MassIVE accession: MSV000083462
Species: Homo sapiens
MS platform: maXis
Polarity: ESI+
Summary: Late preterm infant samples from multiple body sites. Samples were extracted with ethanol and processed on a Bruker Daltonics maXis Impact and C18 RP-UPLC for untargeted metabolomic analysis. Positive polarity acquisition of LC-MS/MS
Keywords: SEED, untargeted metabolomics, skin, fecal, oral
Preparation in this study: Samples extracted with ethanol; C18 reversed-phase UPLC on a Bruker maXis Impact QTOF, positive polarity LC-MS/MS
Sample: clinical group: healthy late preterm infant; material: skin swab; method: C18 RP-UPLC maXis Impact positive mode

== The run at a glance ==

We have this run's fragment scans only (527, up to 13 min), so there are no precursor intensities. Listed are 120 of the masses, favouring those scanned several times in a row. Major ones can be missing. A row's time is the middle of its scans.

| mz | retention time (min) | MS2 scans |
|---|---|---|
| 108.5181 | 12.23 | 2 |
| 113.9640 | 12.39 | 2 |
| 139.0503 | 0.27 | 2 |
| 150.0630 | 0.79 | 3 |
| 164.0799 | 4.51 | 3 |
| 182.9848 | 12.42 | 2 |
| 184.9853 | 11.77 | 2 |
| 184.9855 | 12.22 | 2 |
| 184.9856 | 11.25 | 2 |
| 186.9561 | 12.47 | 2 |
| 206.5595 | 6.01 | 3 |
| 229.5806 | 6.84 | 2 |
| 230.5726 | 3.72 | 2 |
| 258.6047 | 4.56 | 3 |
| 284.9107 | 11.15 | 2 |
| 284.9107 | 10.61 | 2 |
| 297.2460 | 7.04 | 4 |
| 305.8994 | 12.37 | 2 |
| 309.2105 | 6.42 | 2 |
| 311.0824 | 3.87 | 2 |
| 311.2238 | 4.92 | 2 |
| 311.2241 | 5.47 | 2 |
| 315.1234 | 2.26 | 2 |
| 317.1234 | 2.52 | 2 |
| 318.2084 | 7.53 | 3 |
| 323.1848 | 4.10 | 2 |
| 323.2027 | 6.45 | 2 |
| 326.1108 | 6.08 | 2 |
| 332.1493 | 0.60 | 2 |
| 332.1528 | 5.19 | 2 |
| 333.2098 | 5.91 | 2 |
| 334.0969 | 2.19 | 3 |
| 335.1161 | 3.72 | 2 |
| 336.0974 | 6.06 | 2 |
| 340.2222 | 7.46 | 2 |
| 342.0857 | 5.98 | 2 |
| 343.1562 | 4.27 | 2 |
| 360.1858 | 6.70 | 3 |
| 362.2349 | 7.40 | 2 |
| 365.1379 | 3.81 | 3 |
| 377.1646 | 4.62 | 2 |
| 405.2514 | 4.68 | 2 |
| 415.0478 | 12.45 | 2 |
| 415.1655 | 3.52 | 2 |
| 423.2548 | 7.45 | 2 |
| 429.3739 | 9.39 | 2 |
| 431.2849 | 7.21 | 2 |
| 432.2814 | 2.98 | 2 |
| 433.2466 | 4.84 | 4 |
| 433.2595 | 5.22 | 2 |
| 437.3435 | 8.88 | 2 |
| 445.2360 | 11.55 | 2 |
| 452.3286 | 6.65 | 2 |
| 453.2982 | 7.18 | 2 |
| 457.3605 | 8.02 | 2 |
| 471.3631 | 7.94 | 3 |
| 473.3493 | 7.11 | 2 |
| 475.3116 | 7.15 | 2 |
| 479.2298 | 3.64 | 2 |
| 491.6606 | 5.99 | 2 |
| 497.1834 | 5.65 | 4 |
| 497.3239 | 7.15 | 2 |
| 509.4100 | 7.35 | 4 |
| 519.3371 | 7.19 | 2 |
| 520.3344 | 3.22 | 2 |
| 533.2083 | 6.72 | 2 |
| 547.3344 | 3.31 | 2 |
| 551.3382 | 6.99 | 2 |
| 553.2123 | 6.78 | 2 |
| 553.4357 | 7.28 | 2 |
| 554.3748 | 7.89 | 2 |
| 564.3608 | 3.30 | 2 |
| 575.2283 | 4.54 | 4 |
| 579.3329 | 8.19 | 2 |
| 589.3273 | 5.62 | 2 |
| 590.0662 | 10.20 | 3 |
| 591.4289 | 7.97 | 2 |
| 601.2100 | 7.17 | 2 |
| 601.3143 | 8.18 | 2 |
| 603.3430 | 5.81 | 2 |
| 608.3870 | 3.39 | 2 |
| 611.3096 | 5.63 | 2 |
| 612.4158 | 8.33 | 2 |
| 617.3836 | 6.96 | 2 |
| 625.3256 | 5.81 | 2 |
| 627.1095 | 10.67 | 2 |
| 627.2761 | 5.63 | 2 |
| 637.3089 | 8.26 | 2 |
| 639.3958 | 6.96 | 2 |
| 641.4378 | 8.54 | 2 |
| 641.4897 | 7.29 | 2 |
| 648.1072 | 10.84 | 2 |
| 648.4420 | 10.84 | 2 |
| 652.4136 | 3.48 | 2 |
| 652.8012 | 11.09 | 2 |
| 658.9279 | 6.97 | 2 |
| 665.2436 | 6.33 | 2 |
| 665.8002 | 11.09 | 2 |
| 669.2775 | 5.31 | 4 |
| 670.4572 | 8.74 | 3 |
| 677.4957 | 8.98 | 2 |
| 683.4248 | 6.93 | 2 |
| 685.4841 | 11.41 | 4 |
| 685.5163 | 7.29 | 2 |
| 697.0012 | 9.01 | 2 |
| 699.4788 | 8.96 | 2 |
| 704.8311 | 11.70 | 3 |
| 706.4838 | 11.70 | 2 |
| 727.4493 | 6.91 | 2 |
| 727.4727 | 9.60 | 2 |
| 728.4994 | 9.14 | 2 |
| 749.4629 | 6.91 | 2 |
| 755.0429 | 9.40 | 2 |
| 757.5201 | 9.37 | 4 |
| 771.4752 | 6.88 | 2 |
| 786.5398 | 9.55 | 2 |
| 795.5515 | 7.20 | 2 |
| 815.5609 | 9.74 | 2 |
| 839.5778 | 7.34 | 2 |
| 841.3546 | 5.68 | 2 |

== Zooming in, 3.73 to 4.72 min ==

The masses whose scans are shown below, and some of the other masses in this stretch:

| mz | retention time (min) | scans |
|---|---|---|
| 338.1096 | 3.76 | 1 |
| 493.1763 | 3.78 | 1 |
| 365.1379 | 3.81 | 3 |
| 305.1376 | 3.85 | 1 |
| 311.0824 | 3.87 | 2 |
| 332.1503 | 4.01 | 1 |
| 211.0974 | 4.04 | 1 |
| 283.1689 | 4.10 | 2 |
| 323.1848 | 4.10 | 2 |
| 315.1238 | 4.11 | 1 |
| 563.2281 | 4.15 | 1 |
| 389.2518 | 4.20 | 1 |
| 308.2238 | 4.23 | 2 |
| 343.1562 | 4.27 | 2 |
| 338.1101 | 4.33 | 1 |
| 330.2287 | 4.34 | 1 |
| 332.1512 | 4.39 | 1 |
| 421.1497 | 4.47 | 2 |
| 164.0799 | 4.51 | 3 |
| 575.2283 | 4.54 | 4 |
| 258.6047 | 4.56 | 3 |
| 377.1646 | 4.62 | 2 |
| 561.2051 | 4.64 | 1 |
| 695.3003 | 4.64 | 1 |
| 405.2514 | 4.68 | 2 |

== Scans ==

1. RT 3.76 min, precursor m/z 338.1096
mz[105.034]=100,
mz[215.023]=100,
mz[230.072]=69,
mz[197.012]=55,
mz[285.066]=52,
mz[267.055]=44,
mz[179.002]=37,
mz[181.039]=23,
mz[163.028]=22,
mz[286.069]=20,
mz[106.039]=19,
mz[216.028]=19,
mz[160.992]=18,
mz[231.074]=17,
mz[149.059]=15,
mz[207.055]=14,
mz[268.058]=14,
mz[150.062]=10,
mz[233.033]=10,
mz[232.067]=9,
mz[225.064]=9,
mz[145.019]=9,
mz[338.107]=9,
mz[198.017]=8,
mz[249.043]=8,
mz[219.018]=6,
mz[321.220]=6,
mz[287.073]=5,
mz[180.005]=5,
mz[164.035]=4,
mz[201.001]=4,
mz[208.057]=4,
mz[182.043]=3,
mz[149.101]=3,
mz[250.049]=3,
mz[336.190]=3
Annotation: Best ion formula, uncertain: C18H18NaO5+. What was isolated is the M+1 isotope of that ion.

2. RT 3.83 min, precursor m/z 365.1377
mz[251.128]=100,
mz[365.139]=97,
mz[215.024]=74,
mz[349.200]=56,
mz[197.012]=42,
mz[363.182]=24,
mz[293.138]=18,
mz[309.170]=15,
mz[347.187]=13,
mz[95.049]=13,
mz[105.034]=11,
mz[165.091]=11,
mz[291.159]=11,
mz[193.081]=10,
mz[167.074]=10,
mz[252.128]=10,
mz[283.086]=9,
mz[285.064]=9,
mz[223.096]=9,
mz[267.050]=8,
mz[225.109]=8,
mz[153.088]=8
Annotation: Best ion formula, uncertain: C20H22NaO5+. This scan alone may not settle the call.

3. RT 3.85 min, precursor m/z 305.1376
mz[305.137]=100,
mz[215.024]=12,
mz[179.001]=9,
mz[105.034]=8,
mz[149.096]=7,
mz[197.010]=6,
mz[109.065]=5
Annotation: Best ion formula, uncertain: C15H22NaO5+. This scan alone may not settle the call.

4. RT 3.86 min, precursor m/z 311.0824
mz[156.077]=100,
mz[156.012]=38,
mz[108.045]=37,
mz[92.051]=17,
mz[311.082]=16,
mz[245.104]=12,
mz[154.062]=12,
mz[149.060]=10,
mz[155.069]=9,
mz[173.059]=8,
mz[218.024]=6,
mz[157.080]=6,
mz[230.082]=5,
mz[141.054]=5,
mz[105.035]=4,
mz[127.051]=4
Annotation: Likely Sulfadimethoxine, COc1cc(NS(=O)(=O)c2ccc(N)cc2)nc(OC)n1 (C12H14N4O4S, [M+H]+). Estimated probability 0.79. Class: Benzene and substituted derivatives.
Fragment ions:
- 92.051: C6H6N+
- 108.045: C6H6NO+
- 141.054: C7H9O3+
- 149.060: C9H9O2+
- 154.062: C6H8N3O2+
- 156.012: C6H6NO2S+
- 156.077: C6H10N3O2+
- 218.024: C6H8N3O4S+ loss of C6H7N
- 245.104: C12H13N4O2+ loss of H2O2S
- 311.082: C12H15N4O4S+ precursor
Ranked candidates for C12H14N4O4S [M+H]+:
- 0.79 Sulfadimethoxine, COc1cc(NS(=O)(=O)c2ccc(N)cc2)nc(OC)n1
- 0.09 sulphamoprine, COc1cc(OC)nc(NS(=O)(=O)c2ccc(N)cc2)n1
- 0.05 Sulfadoxine, COc1ncnc(NS(=O)(=O)c2ccc(N)cc2)c1OC
- 0.07 other

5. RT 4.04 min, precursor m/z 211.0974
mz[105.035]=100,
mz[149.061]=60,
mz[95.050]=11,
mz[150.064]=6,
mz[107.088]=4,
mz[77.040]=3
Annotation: Likely 2-(2-Hydroxyethoxy)ethyl benzoate, O=C(OCCOCCO)c1ccccc1 (C11H14O4, [M+H]+). Estimated probability 0.75. Class: Benzene and substituted derivatives.
Fragment ions:
- 95.050: C6H7O+
- 105.035: C7H5O+ benzoyl
- 149.061: C9H9O2+ loss of C2H6O2
Ranked candidates for C11H14O4 [M+H]+:
- 0.75 2-(2-Hydroxyethoxy)ethyl benzoate, O=C(OCCOCCO)c1ccccc1
- 0.25 other

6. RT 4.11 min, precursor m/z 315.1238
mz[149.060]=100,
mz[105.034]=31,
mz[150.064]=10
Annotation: [M+H]+ of C18H18O5; best candidate, uncertain: Diethylene glycol dibenzoate, O=C(OCCOCCOC(=O)c1ccccc1)c1ccccc1. Estimated probability 0.56.
Fragment ions:
- 105.034: C7H5O+
- 149.060: C9H9O2+
Ranked candidates for C18H18O5 [M+H]+:
- 0.56 Diethylene glycol dibenzoate, O=C(OCCOCCOC(=O)c1ccccc1)c1ccccc1
- 0.44 other

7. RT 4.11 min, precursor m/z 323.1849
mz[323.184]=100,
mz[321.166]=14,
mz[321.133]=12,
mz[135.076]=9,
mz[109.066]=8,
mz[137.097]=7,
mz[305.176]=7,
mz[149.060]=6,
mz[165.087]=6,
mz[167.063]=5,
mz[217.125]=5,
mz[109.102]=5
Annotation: Best ion formula, uncertain: C18H27O5+. This scan alone may not settle the call.

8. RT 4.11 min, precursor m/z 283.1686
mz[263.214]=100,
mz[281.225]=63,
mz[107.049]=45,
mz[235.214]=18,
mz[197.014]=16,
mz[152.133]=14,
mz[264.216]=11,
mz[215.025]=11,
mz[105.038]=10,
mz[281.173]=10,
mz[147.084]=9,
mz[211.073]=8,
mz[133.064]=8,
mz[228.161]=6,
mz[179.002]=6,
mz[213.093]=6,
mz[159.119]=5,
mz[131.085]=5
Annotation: Best ion formula, uncertain: C19H23O2+. This scan alone may not settle the call. Some main peaks are unassigned, so the spectrum may be mixed.

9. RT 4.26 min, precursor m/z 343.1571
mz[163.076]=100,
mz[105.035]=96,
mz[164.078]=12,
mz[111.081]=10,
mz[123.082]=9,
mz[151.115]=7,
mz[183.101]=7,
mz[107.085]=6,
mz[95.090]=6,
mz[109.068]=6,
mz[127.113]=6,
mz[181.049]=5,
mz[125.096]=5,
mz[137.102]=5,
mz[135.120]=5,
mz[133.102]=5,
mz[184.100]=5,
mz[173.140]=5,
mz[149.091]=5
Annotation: [M+H]+ of C20H22O5; a weak lead is Di(propylene glycol) dibenzoate, CC(COCC(C)OC(=O)c1ccccc1)OC(=O)c1ccccc1 or something close to it. This scan alone may not settle the call. Estimated probability 0.54.
Fragment ions:
- 105.035: C7H5O+
- 107.085: C8H11+
- 111.081: C7H11O+
- 123.082: C8H11O+
- 125.096: C8H13O+
- 127.113: C8H15O+
- 133.102: C10H13+
- 163.076: C10H11O2+
- 181.049: C9H9O4+
- 183.101: C10H15O3+
Ranked candidates for C20H22O5 [M+H]+:
- 0.37 Di(propylene glycol) dibenzoate, CC(COCC(C)OC(=O)c1ccccc1)OC(=O)c1ccccc1
- 0.22 2-(2-benzoyloxypropoxy)propyl benzoate, CC(COC(=O)c1ccccc1)OCC(C)OC(=O)c1ccccc1
- 0.09 3-(3-benzoyloxypropoxy)propyl benzoate, O=C(OCCCOCCCOC(=O)c1ccccc1)c1ccccc1
- 0.04 3-(2-benzoyloxypropoxy)propyl benzoate, CC(COCCCOC(=O)c1ccccc1)OC(=O)c1ccccc1
- 0.28 other

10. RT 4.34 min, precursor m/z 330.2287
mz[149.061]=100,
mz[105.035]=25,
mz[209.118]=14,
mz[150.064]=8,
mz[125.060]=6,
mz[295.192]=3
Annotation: Ion C17H32NO5+, likely [M+NH4]+ of C17H28O5; structure open. This scan alone may not settle the call. Estimated probability 0.76.
Fragment ions:
- 105.035: C7H5O+
- 125.060: C7H9O2+
- 149.061: C9H9O2+

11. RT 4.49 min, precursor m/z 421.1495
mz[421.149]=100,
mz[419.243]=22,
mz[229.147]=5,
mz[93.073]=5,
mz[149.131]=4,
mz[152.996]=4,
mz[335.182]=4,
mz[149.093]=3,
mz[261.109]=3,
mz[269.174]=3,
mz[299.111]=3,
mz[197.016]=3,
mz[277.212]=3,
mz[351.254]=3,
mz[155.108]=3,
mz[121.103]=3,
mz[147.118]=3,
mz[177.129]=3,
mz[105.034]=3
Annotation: Best ion formula, uncertain: C19H26NaO9+. This scan alone may not settle the call.

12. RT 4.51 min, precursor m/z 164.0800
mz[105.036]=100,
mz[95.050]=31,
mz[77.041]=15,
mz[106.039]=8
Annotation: Best ion formula, uncertain: C10H11O2+. What was isolated is the M+1 isotope of that ion.

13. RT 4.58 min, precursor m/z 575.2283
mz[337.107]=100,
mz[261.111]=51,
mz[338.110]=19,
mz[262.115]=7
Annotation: Best ion formula, uncertain: C31H36NaO9+. Estimated probability 0.60.

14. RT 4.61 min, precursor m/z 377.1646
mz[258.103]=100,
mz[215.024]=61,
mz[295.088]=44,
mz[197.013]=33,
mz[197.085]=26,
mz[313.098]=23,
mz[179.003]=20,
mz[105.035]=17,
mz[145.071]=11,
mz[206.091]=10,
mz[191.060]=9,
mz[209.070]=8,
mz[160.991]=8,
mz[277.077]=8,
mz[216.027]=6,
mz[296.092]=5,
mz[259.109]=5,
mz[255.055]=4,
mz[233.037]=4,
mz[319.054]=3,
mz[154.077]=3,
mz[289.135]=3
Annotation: Ranked ion formulas (unconfirmed): C18H25N4O3S+ 0.13.

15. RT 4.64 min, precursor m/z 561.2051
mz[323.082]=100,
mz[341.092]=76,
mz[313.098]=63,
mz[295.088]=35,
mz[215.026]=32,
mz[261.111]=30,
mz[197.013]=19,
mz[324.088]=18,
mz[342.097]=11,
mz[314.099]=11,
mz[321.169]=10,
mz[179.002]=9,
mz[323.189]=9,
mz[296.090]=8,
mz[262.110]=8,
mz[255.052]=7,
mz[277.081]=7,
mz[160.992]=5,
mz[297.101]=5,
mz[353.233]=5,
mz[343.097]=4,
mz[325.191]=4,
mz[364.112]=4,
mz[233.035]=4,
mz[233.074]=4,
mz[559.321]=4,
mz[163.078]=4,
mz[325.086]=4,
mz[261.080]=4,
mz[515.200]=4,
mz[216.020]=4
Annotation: Ranked ion formulas (unconfirmed): C27H33N2O11+ 0.20.

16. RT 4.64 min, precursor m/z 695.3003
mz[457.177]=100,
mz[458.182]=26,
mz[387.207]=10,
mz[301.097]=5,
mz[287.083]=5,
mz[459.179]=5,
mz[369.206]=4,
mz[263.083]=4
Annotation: Ranked ion formulas (unconfirmed): C28H47N4O16+ 0.09.

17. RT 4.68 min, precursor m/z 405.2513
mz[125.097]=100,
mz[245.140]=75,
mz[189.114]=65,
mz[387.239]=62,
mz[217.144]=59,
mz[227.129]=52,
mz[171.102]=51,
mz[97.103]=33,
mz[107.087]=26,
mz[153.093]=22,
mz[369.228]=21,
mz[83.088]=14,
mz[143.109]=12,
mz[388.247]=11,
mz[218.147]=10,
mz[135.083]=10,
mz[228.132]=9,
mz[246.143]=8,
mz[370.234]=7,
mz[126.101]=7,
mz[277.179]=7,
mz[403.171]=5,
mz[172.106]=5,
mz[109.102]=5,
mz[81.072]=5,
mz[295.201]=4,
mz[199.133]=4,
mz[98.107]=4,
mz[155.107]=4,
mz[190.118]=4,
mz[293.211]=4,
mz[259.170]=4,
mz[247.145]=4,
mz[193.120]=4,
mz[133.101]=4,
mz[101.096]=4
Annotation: Best ion formula, uncertain: C20H37O8+.
Fragment ions:
- 97.103: C7H13+
- 107.087: C8H11+
- 109.102: C8H13+
- 125.097: C8H13O+
- 153.093: C9H13O2+
- 171.102: C9H15O3+
- 189.114: C9H17O4+
- 217.144: C11H21O4+
- 227.129: C12H19O4+
- 245.140: C12H21O5+
- 277.179: C17H25O3+
- 369.228: C20H33O6+ loss of 2 H2O
- 387.239: C20H35O7+ loss of H2O

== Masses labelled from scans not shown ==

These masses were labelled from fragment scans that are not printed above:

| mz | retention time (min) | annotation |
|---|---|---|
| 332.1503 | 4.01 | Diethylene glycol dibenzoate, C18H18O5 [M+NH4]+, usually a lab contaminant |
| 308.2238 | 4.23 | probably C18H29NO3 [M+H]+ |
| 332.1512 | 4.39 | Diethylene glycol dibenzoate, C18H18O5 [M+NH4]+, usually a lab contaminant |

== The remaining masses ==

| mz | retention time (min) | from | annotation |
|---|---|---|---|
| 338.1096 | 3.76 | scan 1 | perhaps an isotope peak of C18H18NaO5+ |
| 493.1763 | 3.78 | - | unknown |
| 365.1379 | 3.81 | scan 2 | tentatively C20H22NaO5+ |
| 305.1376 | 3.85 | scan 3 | tentatively C15H22NaO5+ |
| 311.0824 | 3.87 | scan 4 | likely Sulfadimethoxine, C12H14N4O4S [M+H]+, often an added standard |
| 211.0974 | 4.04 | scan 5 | likely 2-(2-Hydroxyethoxy)ethyl benzoate, C11H14O4 [M+H]+, usually a lab contaminant |
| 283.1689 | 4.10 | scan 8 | tentatively C19H23O2+ (the spectrum may be mixed) |
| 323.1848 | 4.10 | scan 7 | tentatively C18H27O5+ |
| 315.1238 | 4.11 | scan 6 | tentatively Diethylene glycol dibenzoate, C18H18O5 [M+H]+, usually a lab contaminant |
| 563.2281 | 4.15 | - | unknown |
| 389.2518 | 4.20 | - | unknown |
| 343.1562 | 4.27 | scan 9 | tentatively Di(propylene glycol) dibenzoate or an isomer, C20H22O5 [M+H]+, usually a lab contaminant |
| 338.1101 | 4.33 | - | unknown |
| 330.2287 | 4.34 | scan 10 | probably C17H28O5 [M+NH4]+ |
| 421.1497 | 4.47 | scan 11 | tentatively C19H26NaO9+ |
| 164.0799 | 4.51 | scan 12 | perhaps an isotope peak of C10H11O2+ |
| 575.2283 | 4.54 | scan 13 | tentatively C31H36NaO9+ |
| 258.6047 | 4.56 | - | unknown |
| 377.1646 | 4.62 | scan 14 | unknown |
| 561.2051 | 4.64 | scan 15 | unknown |
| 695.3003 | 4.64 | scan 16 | unknown |
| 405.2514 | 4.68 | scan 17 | tentatively C20H37O8+ |